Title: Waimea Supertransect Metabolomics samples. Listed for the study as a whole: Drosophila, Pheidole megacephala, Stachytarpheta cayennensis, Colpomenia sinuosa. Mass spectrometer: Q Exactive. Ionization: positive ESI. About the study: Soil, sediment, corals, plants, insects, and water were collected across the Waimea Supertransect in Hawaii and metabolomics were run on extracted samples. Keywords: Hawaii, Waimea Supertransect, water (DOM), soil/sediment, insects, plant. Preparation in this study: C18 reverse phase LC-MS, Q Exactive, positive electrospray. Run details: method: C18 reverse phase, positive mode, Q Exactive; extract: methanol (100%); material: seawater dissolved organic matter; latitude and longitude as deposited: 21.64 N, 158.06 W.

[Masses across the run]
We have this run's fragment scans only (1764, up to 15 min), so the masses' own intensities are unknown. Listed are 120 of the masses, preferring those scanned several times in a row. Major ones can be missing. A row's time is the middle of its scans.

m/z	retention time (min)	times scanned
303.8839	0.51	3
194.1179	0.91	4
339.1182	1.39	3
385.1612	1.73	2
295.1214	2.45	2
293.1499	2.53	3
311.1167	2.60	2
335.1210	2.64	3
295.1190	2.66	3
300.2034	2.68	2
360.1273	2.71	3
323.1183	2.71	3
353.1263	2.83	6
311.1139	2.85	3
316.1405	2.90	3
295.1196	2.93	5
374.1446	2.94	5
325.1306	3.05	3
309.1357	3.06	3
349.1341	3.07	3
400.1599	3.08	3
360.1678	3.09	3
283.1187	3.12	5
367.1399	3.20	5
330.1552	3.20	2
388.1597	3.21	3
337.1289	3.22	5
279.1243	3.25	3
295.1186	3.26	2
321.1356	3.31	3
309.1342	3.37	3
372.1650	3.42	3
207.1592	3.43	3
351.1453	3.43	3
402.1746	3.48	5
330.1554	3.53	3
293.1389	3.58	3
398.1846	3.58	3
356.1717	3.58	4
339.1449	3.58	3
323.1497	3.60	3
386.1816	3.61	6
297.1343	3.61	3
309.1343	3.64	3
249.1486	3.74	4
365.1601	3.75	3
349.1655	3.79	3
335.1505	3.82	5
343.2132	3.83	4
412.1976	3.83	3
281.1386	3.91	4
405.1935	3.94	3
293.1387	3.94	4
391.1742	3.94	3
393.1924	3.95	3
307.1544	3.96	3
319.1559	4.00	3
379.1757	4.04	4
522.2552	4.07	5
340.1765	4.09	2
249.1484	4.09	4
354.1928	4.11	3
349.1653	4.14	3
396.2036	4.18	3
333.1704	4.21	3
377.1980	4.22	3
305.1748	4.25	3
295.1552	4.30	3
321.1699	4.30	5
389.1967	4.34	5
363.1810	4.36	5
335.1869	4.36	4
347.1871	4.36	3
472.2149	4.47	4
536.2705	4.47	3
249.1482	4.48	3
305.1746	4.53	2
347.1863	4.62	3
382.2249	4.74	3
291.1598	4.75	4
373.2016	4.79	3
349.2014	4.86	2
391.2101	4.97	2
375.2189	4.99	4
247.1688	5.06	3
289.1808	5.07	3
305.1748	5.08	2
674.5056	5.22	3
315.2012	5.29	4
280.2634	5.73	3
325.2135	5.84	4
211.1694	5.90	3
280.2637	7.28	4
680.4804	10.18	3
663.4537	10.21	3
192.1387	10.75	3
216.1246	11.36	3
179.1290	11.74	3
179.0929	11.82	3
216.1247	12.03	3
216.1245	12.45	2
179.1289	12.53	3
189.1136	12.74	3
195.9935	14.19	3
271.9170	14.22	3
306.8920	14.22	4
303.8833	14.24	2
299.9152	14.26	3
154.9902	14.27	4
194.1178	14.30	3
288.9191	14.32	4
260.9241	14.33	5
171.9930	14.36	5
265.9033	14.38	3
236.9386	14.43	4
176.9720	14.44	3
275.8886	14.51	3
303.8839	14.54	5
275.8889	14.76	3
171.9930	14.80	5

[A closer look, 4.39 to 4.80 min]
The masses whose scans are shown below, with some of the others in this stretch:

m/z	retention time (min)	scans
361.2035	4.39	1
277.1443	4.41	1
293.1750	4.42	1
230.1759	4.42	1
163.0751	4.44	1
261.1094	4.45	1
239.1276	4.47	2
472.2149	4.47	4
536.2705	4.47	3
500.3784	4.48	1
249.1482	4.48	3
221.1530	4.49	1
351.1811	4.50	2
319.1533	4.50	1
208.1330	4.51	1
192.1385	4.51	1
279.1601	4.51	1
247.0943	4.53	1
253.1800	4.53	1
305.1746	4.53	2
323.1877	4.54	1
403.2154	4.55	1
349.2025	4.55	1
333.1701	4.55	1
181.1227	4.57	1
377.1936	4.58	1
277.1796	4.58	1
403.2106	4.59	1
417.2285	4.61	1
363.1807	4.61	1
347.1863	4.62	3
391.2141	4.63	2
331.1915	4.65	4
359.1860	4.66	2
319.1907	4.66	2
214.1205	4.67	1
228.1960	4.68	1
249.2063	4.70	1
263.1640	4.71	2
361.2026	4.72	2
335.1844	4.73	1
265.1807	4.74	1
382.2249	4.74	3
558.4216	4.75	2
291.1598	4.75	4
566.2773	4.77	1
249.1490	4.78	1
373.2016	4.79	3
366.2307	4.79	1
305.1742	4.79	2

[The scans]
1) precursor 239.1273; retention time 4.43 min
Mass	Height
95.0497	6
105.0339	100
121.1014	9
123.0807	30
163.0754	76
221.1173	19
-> C13H19O4+; most likely C13H18O4 as [M+H]+. No structure assigned. Class: Benzene and substituted derivatives.
Peak assignments:
95.0497 C6H7O+ loss of C7H12O3
105.0339 C7H5O+ loss of C6H14O3
121.1014 C9H13+ loss of C4H6O4
123.0807 C8H11O+ loss of C5H8O3
163.0754 C10H11O2+ loss of C3H8O2
221.1173 C13H17O3+ loss of H2O

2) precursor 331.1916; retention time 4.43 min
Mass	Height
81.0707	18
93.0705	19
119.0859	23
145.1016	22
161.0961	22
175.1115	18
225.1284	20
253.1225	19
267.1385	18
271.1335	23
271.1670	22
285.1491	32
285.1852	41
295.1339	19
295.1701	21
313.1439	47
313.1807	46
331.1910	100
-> Ion formula C20H27O4+; adduct and structure open.
Peak assignments:
81.0707 C6H9+
93.0705 C7H9+
119.0859 C9H11+
145.1016 C11H13+ loss of C9H14O4
161.0961 C11H13O+ loss of C9H14O3
175.1115 C12H15O+ loss of C8H12O3
225.1284 C16H17O+ loss of C4H10O3
253.1225 C17H17O2+
267.1385 C18H19O2+
271.1335 C17H19O3+ loss of C3H8O
285.1491 C18H21O3+ loss of C2H6O
285.1852 C19H25O2+ loss of CH2O2
295.1701 C20H23O2+ loss of 2 H2O
313.1807 C20H25O3+ loss of H2O
331.1910 C20H27O4+ precursor

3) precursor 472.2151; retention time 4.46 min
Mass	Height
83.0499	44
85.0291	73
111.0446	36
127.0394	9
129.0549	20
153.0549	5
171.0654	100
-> Tentative formulas, best first: C26H34NO5S+, score 0.35; C22H34NO10+, score 0.09. Fragments with one fitting formula: 85.0291 C4H5O2+, 83.0499 C5H7O+.

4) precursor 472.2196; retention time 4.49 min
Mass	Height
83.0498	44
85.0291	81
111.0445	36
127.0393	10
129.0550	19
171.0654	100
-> Best ion formula, uncertain: C22H34NO10+. A better scan would help confirm this.
Peak assignments:
83.0498 C5H7O+
85.0291 C4H5O2+
111.0445 C6H7O2+
127.0393 C6H7O3+
129.0550 C6H9O3+
171.0654 C8H11O4+

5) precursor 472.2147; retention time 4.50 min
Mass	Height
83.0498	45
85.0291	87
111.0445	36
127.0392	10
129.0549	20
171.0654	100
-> Fragments with one fitting formula: 85.0291 C4H5O2+, 83.0498 C5H7O+.

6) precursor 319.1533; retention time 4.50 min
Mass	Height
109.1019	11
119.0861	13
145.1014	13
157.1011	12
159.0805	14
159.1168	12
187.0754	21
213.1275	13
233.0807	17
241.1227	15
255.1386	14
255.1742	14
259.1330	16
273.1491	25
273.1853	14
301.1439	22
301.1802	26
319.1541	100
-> Ion formula C18H23O5+; adduct and structure open.
Peak assignments:
109.1019 C8H13+
119.0861 C9H11+
145.1014 C11H13+ loss of C7H10O5
157.1011 C12H13+ loss of C6H10O5
159.0805 C11H11O+ loss of C7H12O4
159.1168 C12H15+ loss of C6H8O5
187.0754 C12H11O2+ loss of C6H12O3
213.1275 C15H17O+ loss of C3H6O4
233.0807 C13H13O4+ loss of C5H10O
241.1227 C16H17O2+ loss of C2H6O3
255.1386 C17H19O2+ loss of CH2O2 + H2O
259.1330 C16H19O3+ loss of C2H4O2
273.1491 C17H21O3+ loss of CH2O2
301.1439 C18H21O4+ loss of H2O
319.1541 C18H23O5+ precursor

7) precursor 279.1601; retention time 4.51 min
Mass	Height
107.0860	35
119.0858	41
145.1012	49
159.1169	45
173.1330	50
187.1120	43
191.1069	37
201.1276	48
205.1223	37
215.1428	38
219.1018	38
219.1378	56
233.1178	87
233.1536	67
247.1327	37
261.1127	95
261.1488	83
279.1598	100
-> C16H23O4+; most likely C16H22O4 as [M+H]+. No structure assigned.
Peak assignments:
107.0860 C8H11+ loss of C8H12O4
119.0858 C9H11+ loss of C7H12O4
145.1012 C11H13+ loss of C5H10O4
159.1169 C12H15+ loss of C4H8O4
173.1330 C13H17+ loss of C3H6O4
187.1120 C13H15O+ loss of C3H8O3
191.1069 C12H15O2+ loss of C4H8O2
201.1276 C14H17O+ loss of C2H6O3
205.1223 C13H17O2+ loss of C3H6O2
215.1428 C15H19O+ loss of CH2O2 + H2O
219.1018 C13H15O3+ loss of C3H8O
219.1378 C14H19O2+ loss of C2H4O2
233.1178 C14H17O3+ loss of C2H6O
233.1536 C15H21O2+ loss of CH2O2
247.1327 C15H19O3+ loss of CH4O
261.1488 C16H21O3+ loss of H2O
279.1598 C16H23O4+ precursor

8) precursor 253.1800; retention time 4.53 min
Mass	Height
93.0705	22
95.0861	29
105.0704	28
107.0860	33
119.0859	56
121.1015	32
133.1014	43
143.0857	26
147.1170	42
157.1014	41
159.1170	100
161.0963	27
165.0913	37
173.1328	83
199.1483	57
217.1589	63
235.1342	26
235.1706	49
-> C15H25O3+; most likely C15H24O3 as [M+H]+. No structure assigned.
Peak assignments:
93.0705 C7H9+ loss of C8H16O3
95.0861 C7H11+ loss of C8H14O3
105.0704 C8H9+ loss of C7H16O3
107.0860 C8H11+ loss of C7H14O3
119.0859 C9H11+ loss of C6H14O3
121.1015 C9H13+ loss of C6H12O3
133.1014 C10H13+ loss of C5H12O3
147.1170 C11H15+ loss of C4H10O3
157.1014 C12H13+
159.1170 C12H15+
165.0913 C10H13O2+ loss of C5H12O
173.1328 C13H17+
199.1483 C15H19+ loss of 3 H2O
217.1589 C15H21O+ loss of 2 H2O
235.1706 C15H23O2+ loss of H2O

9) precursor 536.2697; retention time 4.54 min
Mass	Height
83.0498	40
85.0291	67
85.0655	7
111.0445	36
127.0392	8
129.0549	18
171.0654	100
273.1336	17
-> C24H42NO12+; most likely C24H38O12 as [M+NH4]+. No structure assigned.
Peak assignments:
83.0498 C5H7O+
85.0291 C4H5O2+
85.0655 C5H9O+
111.0445 C6H7O2+
127.0392 C6H7O3+
129.0549 C6H9O3+
171.0654 C8H11O4+
273.1336 C13H21O6+

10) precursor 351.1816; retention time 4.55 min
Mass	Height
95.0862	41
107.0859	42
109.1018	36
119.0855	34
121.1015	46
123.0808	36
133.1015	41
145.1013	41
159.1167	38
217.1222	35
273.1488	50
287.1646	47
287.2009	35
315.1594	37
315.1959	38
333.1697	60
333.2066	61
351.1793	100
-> C19H27O6+; most likely C19H26O6 as [M+H]+. No structure assigned.
Peak assignments:
95.0862 C7H11+
107.0859 C8H11+
109.1018 C8H13+
119.0855 C9H11+
121.1015 C9H13+
123.0808 C8H11O+
133.1015 C10H13+
145.1013 C11H13+
159.1167 C12H15+ loss of C7H12O6
217.1222 C14H17O2+ loss of C5H10O4
273.1488 C17H21O3+ loss of C2H6O3
287.1646 C18H23O3+ loss of CH2O2 + H2O
315.1594 C19H23O4+ loss of 2 H2O
333.1697 C19H25O5+ loss of H2O
351.1793 C19H27O6+ precursor

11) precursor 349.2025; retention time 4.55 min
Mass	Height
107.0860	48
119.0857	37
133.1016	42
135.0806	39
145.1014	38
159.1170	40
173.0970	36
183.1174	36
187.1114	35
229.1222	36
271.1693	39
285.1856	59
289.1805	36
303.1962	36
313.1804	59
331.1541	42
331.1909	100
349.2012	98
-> C20H29O5+; most likely C20H28O5 as [M+H]+. No structure assigned.
Peak assignments:
107.0860 C8H11+
119.0857 C9H11+
133.1016 C10H13+
135.0806 C9H11O+
145.1014 C11H13+
159.1170 C12H15+ loss of C8H14O5
173.0970 C12H13O+ loss of C8H16O4
183.1174 C14H15+ loss of C6H14O5
187.1114 C13H15O+ loss of C7H14O4
229.1222 C15H17O2+ loss of C5H12O3
271.1693 C18H23O2+ loss of C2H6O3
285.1856 C19H25O2+ loss of CH2O2 + H2O
289.1805 C18H25O3+ loss of C2H4O2
303.1962 C19H27O3+ loss of CH2O2
313.1804 C20H25O3+ loss of 2 H2O
331.1909 C20H27O4+ loss of H2O
349.2012 C20H29O5+ precursor

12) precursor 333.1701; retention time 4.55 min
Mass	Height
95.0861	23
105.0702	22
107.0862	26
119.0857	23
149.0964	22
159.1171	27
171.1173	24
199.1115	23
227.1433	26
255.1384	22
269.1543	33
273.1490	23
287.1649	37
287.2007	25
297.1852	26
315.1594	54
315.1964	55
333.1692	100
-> Appears at about the same time as scan 10, and the two masses fit one molecule, C19H26O6, as [M+H]+ there and [M+H-H2O]+ here. That would make the ion C19H25O5+.
Peak assignments:
95.0861 C7H11+
105.0702 C8H9+
107.0862 C8H11+
119.0857 C9H11+
149.0964 C10H13O+ loss of C9H12O4
159.1171 C12H15+ loss of C7H10O5
171.1173 C13H15+ loss of C6H10O5
199.1115 C14H15O+ loss of C5H10O4
227.1433 C16H19O+ loss of C3H6O4
255.1384 C17H19O2+ loss of C2H6O3
269.1543 C18H21O2+ loss of CH2O2 + H2O
273.1490 C17H21O3+ loss of C2H4O2
287.1649 C18H23O3+ loss of CH2O2
315.1594 C19H23O4+ loss of H2O
333.1692 C19H25O5+ precursor

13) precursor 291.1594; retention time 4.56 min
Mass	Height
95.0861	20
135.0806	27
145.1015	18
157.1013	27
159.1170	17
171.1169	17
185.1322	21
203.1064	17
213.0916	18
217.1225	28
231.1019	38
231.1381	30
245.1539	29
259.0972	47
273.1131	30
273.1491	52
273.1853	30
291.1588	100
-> Ion formula C17H23O4+; adduct and structure open.
Peak assignments:
95.0861 C7H11+ loss of C10H12O4
135.0806 C9H11O+ loss of C8H12O3
145.1015 C11H13+ loss of C6H10O4
157.1013 C12H13+ loss of C5H10O4
159.1170 C12H15+ loss of C5H8O4
171.1169 C13H15+ loss of C4H8O4
185.1322 C14H17+ loss of C3H6O4
203.1064 C13H15O2+ loss of C4H8O2
213.0916 C14H13O2+
217.1225 C14H17O2+ loss of C3H6O2
231.1019 C14H15O3+ loss of C3H8O
231.1381 C15H19O2+ loss of C2H4O2
245.1539 C16H21O2+ loss of CH2O2
273.1491 C17H21O3+ loss of H2O
291.1588 C17H23O4+ precursor

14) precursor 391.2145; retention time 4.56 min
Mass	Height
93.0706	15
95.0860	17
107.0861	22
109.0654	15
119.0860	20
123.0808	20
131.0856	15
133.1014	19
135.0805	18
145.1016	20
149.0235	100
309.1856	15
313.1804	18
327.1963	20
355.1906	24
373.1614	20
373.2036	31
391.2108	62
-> C22H31O6+; most likely C22H30O6 as [M+H]+. No structure assigned.
Peak assignments:
93.0706 C7H9+
95.0860 C7H11+
107.0861 C8H11+
109.0654 C7H9O+
119.0860 C9H11+
123.0808 C8H11O+
131.0856 C10H11+
133.1014 C10H13+
135.0805 C9H11O+
145.1016 C11H13+
149.0235 C8H5O3+
309.1856 C21H25O2+
313.1804 C20H25O3+ loss of C2H6O3
327.1963 C21H27O3+ loss of CH2O2 + H2O
355.1906 C22H27O4+ loss of 2 H2O
373.2036 C22H29O5+ loss of H2O
391.2108 C22H31O6+ precursor

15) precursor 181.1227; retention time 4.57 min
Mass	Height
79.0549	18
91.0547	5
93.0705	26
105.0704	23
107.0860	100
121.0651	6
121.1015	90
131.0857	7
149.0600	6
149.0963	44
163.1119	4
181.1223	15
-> Ion formula C11H17O2+; adduct and structure open.
Peak assignments:
79.0549 C6H7+ loss of C5H10O2
91.0547 C7H7+ loss of C4H10O2
93.0705 C7H9+ loss of C4H8O2
105.0704 C8H9+ loss of C3H8O2
107.0860 C8H11+ loss of C3H6O2
121.0651 C8H9O+ loss of C3H8O
121.1015 C9H13+ loss of C2H4O2
131.0857 C10H11+
149.0963 C10H13O+ loss of CH4O
163.1119 C11H15O+ loss of H2O
181.1223 C11H17O2+ precursor

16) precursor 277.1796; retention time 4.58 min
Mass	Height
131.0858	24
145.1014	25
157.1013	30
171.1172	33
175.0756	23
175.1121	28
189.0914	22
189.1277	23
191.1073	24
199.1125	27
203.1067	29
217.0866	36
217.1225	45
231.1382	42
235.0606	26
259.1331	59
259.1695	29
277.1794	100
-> Ion formula C17H25O3+; adduct and structure open.
Peak assignments:
131.0858 C10H11+ loss of C7H14O3
145.1014 C11H13+ loss of C6H12O3
157.1013 C12H13+ loss of C5H12O3
171.1172 C13H15+ loss of C4H10O3
175.0756 C11H11O2+ loss of C6H14O
175.1121 C12H15O+ loss of C5H10O2
189.0914 C12H13O2+ loss of C5H12O
189.1277 C13H17O+ loss of C4H8O2
191.1073 C12H15O2+ loss of C5H10O
199.1125 C14H15O+
203.1067 C13H15O2+ loss of C4H10O
217.1225 C14H17O2+ loss of C3H8O
231.1382 C15H19O2+ loss of C2H6O
259.1695 C17H23O2+ loss of H2O
277.1794 C17H25O3+ precursor

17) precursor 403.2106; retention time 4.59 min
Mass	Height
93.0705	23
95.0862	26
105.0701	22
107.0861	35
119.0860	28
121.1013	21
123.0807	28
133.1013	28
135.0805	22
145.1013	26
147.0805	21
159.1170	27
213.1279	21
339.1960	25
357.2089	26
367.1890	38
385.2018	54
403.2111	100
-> C23H31O6+; most likely C23H30O6 as [M+H]+. No structure assigned.
Peak assignments:
93.0705 C7H9+
95.0862 C7H11+
105.0701 C8H9+
107.0861 C8H11+
119.0860 C9H11+
121.1013 C9H13+
123.0807 C8H11O+
133.1013 C10H13+
135.0805 C9H11O+
145.1013 C11H13+
147.0805 C10H11O+
159.1170 C12H15+
213.1279 C15H17O+ loss of C8H14O5
339.1960 C22H27O3+ loss of CH2O2 + H2O
357.2089 C22H29O4+ loss of CH2O2
385.2018 C23H29O5+ loss of H2O
403.2111 C23H31O6+ precursor
Candidates for C23H30O6 [M+H]+, with the chance of each:
CC12CCC3C(CCC4(O)CC(=O)CCC34C=O)C1(O)CCC2C1=CC(=O)OC1 (0.29)
something else (0.71)

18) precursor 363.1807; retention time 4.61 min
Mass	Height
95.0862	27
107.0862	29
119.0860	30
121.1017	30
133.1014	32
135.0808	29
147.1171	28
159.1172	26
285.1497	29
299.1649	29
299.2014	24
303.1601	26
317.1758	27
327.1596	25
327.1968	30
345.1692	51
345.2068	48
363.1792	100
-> C20H27O6+; most likely C20H26O6 as [M+H]+. No structure assigned.
Peak assignments:
95.0862 C7H11+
107.0862 C8H11+
119.0860 C9H11+
121.1017 C9H13+
133.1014 C10H13+
135.0808 C9H11O+
147.1171 C11H15+
159.1172 C12H15+
285.1497 C18H21O3+ loss of C2H6O3
299.1649 C19H23O3+ loss of CH2O2 + H2O
303.1601 C18H23O4+ loss of C2H4O2
317.1758 C19H25O4+ loss of CH2O2
327.1596 C20H23O4+ loss of 2 H2O
345.1692 C20H25O5+ loss of H2O
363.1792 C20H27O6+ precursor

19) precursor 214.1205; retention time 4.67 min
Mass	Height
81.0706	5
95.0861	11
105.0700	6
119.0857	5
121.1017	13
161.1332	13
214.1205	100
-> Best ion formula, uncertain: C12H17NNaO+.
Peak assignments:
81.0706 C6H9+ loss of C6H8NNaO
95.0861 C7H11+ loss of C5H6NNaO
105.0700 C8H9+ loss of C4H8NNaO
119.0857 C9H11+ loss of C3H6NNaO
121.1017 C9H13+ loss of C3H4NNaO
161.1332 C12H17+ loss of NNaO
214.1205 C12H17NNaO+ precursor

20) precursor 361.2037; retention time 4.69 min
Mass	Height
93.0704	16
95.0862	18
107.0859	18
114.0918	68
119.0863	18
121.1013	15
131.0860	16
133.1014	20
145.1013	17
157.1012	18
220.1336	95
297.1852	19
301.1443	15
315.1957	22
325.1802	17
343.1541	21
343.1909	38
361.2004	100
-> Ion formula C21H29O5+; adduct and structure open. A better scan would help confirm this.
Peak assignments:
93.0704 C7H9+
95.0862 C7H11+
107.0859 C8H11+
119.0863 C9H11+
121.1013 C9H13+
131.0860 C10H11+
133.1014 C10H13+
145.1013 C11H13+
157.1012 C12H13+
297.1852 C20H25O2+ loss of CH2O2 + H2O
301.1443 C18H21O4+ loss of C3H8O
315.1957 C20H27O3+ loss of CH2O2
325.1802 C21H25O3+ loss of 2 H2O
343.1909 C21H27O4+ loss of H2O
361.2004 C21H29O5+ precursor

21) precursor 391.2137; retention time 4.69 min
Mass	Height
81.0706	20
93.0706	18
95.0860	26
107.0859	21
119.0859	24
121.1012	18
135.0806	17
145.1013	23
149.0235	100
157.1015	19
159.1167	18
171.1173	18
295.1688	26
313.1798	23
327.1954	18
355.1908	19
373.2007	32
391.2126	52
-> Best ion formula, uncertain: C22H31O6+.
Peak assignments:
81.0706 C6H9+
93.0706 C7H9+
95.0860 C7H11+
107.0859 C8H11+
119.0859 C9H11+
121.1012 C9H13+
135.0806 C9H11O+
145.1013 C11H13+
149.0235 C8H5O3+
157.1015 C12H13+
159.1167 C12H15+
171.1173 C13H15+
295.1688 C20H23O2+
313.1798 C20H25O3+ loss of C2H6O3
327.1954 C21H27O3+ loss of CH2O2 + H2O
355.1908 C22H27O4+ loss of 2 H2O
373.2007 C22H29O5+ loss of H2O
391.2126 C22H31O6+ precursor

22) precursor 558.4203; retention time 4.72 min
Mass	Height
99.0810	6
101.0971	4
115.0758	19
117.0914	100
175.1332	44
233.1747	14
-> [M+NH4]+ of C27H56O10; best candidate, uncertain: PPG (9), CC(O)COC(C)COC(C)COC(C)COC(C)COC(C)COC(C)COC(C)COC(C)CO. Class: Organooxygen compounds.
Peak assignments:
99.0810 C6H11O+
101.0971 C6H13O+
115.0758 C6H11O2+
117.0914 C6H13O2+
175.1332 C9H19O3+
233.1747 C12H25O4+
Candidates for C27H56O10 [M+NH4]+, with the chance of each:
PPG (9), CC(O)COC(C)COC(C)COC(C)COC(C)COC(C)COC(C)COC(C)COC(C)CO (0.55)
something else (0.45)

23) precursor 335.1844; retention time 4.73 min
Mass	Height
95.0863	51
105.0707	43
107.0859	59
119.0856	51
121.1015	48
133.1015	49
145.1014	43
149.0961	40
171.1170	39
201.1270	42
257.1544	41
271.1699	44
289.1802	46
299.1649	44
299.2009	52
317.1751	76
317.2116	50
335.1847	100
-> Best ion formula, uncertain: C19H27O5+.
Peak assignments:
95.0863 C7H11+
105.0707 C8H9+
107.0859 C8H11+
119.0856 C9H11+
121.1015 C9H13+
133.1015 C10H13+
145.1014 C11H13+ loss of C8H14O5
149.0961 C10H13O+ loss of C9H14O4
171.1170 C13H15+ loss of C6H12O5
201.1270 C14H17O+ loss of C5H10O4
257.1544 C17H21O2+ loss of C2H6O3
271.1699 C18H23O2+ loss of CH2O2 + H2O
289.1802 C18H25O3+ loss of CH2O2
299.1649 C19H23O3+ loss of 2 H2O
317.1751 C19H25O4+ loss of H2O
335.1847 C19H27O5+ precursor

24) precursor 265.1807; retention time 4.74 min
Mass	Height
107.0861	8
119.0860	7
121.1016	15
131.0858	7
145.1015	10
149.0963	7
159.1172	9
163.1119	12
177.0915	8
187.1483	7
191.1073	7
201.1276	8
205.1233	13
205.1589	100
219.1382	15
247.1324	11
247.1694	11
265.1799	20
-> Level 3: related to the [M+H-2H2O]+ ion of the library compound, COC(=O)C1=CC(O)C23OC1CC2(C)CCC(C(C)C)O3, with +H4 (+4.0313 Da). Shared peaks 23, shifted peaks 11. Ion formula C16H25O3+. The link is tentative.
Peak assignments:
107.0861 C8H11+ loss of C8H14O3
119.0860 C9H11+ loss of C7H14O3
121.1016 C9H13+ loss of C7H12O3
131.0858 C10H11+ loss of C6H14O3
145.1015 C11H13+ loss of C5H12O3
149.0963 C10H13O+ loss of C6H12O2
159.1172 C12H15+ loss of C4H10O3
163.1119 C11H15O+ loss of C5H10O2
177.0915 C11H13O2+ loss of C5H12O
187.1483 C14H19+ loss of C2H6O3
191.1073 C12H15O2+ loss of C4H10O
201.1276 C14H17O+
205.1589 C14H21O+ loss of C2H4O2
247.1694 C16H23O2+ loss of H2O
265.1799 C16H25O3+ precursor

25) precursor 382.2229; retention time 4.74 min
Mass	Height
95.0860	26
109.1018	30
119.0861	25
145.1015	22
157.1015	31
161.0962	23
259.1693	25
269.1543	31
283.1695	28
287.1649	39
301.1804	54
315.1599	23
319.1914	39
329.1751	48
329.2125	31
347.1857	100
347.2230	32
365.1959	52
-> C20H32NO6+; most likely C20H28O6 as [M+NH4]+. No structure assigned.
Peak assignments:
95.0860 C7H11+
109.1018 C8H13+
119.0861 C9H11+
145.1015 C11H13+
157.1015 C12H13+
161.0962 C11H13O+
259.1693 C17H23O2+ loss of C3H9NO4
269.1543 C18H21O2+
283.1695 C19H23O2+
287.1649 C18H23O3+
301.1804 C19H25O3+
315.1599 C19H23O4+
319.1914 C19H27O4+ loss of CH5NO2
329.1751 C20H25O4+ loss of 2 H2O + NH3
347.1857 C20H27O5+ loss of H2O + NH3
365.1959 C20H29O6+ loss of NH3

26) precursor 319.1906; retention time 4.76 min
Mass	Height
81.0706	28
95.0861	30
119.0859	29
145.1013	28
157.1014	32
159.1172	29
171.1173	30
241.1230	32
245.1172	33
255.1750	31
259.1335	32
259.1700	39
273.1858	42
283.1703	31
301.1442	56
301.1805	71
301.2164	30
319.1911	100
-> Ion formula C19H27O4+; adduct and structure open.
Peak assignments:
81.0706 C6H9+
95.0861 C7H11+
119.0859 C9H11+
145.1013 C11H13+ loss of C8H14O4
157.1014 C12H13+ loss of C7H14O4
159.1172 C12H15+ loss of C7H12O4
171.1173 C13H15+ loss of C6H12O4
241.1230 C16H17O2+
245.1172 C15H17O3+ loss of C4H10O
255.1750 C18H23O+ loss of CH2O2 + H2O
259.1335 C16H19O3+ loss of C3H8O
259.1700 C17H23O2+ loss of C2H4O2
273.1858 C18H25O2+ loss of CH2O2
283.1703 C19H23O2+ loss of 2 H2O
301.1805 C19H25O3+ loss of H2O
319.1911 C19H27O4+ precursor

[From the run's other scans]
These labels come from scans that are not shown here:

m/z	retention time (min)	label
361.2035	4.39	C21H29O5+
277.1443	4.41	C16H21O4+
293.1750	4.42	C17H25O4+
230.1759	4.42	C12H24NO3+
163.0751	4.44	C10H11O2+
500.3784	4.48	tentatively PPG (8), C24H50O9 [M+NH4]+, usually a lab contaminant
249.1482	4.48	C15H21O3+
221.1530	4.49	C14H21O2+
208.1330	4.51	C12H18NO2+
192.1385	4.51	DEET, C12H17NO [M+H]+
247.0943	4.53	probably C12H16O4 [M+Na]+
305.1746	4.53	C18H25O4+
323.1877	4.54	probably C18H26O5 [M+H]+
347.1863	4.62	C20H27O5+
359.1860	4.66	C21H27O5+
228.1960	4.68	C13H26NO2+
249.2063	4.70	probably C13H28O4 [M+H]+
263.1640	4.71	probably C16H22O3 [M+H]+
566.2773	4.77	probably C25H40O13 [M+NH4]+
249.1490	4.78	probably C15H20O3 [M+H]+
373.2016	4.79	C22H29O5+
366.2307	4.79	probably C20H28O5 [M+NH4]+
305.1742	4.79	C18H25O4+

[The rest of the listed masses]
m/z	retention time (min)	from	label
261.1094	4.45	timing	probably [M+Na]+ of the molecule that gives 239.1276 (C13H18O4)
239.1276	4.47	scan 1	probably C13H18O4 [M+H]+
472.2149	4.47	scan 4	tentatively C22H34NO10+
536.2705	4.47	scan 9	probably C24H38O12 [M+NH4]+
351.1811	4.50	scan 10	probably C19H26O6 [M+H]+
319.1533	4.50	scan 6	C18H23O5+
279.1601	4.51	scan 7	probably C16H22O4 [M+H]+
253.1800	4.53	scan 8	probably C15H24O3 [M+H]+
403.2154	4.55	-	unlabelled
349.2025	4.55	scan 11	probably C20H28O5 [M+H]+
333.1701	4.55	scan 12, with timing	probably [M+H-H2O]+ of the molecule that gives 351.1811 (C19H26O6)
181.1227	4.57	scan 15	C11H17O2+
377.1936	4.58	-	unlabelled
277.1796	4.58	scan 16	C17H25O3+
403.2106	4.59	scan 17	probably C23H30O6 [M+H]+
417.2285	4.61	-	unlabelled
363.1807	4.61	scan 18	probably C20H26O6 [M+H]+
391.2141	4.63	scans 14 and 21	probably C22H30O6 [M+H]+
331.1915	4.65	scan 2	C20H27O4+
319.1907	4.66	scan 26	C19H27O4+
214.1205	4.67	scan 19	tentatively C12H17NNaO+
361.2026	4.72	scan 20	probably C21H29O5+
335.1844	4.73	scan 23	tentatively C19H27O5+
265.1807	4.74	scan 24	C16H25O3+
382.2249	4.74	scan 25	probably C20H28O6 [M+NH4]+
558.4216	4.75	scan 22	tentatively PPG (9), C27H56O10 [M+NH4]+, usually a lab contaminant
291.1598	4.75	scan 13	C17H23O4+

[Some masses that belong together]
- At 4.47 min, 2 masses probably come from one molecule, C13H18O4: 239.1276 [M+H]+ and 261.1094 [M+Na]+.
- At 4.50 min, 2 masses probably come from one molecule, C19H26O6: 351.1811 [M+H]+ and 333.1701 [M+H-H2O]+.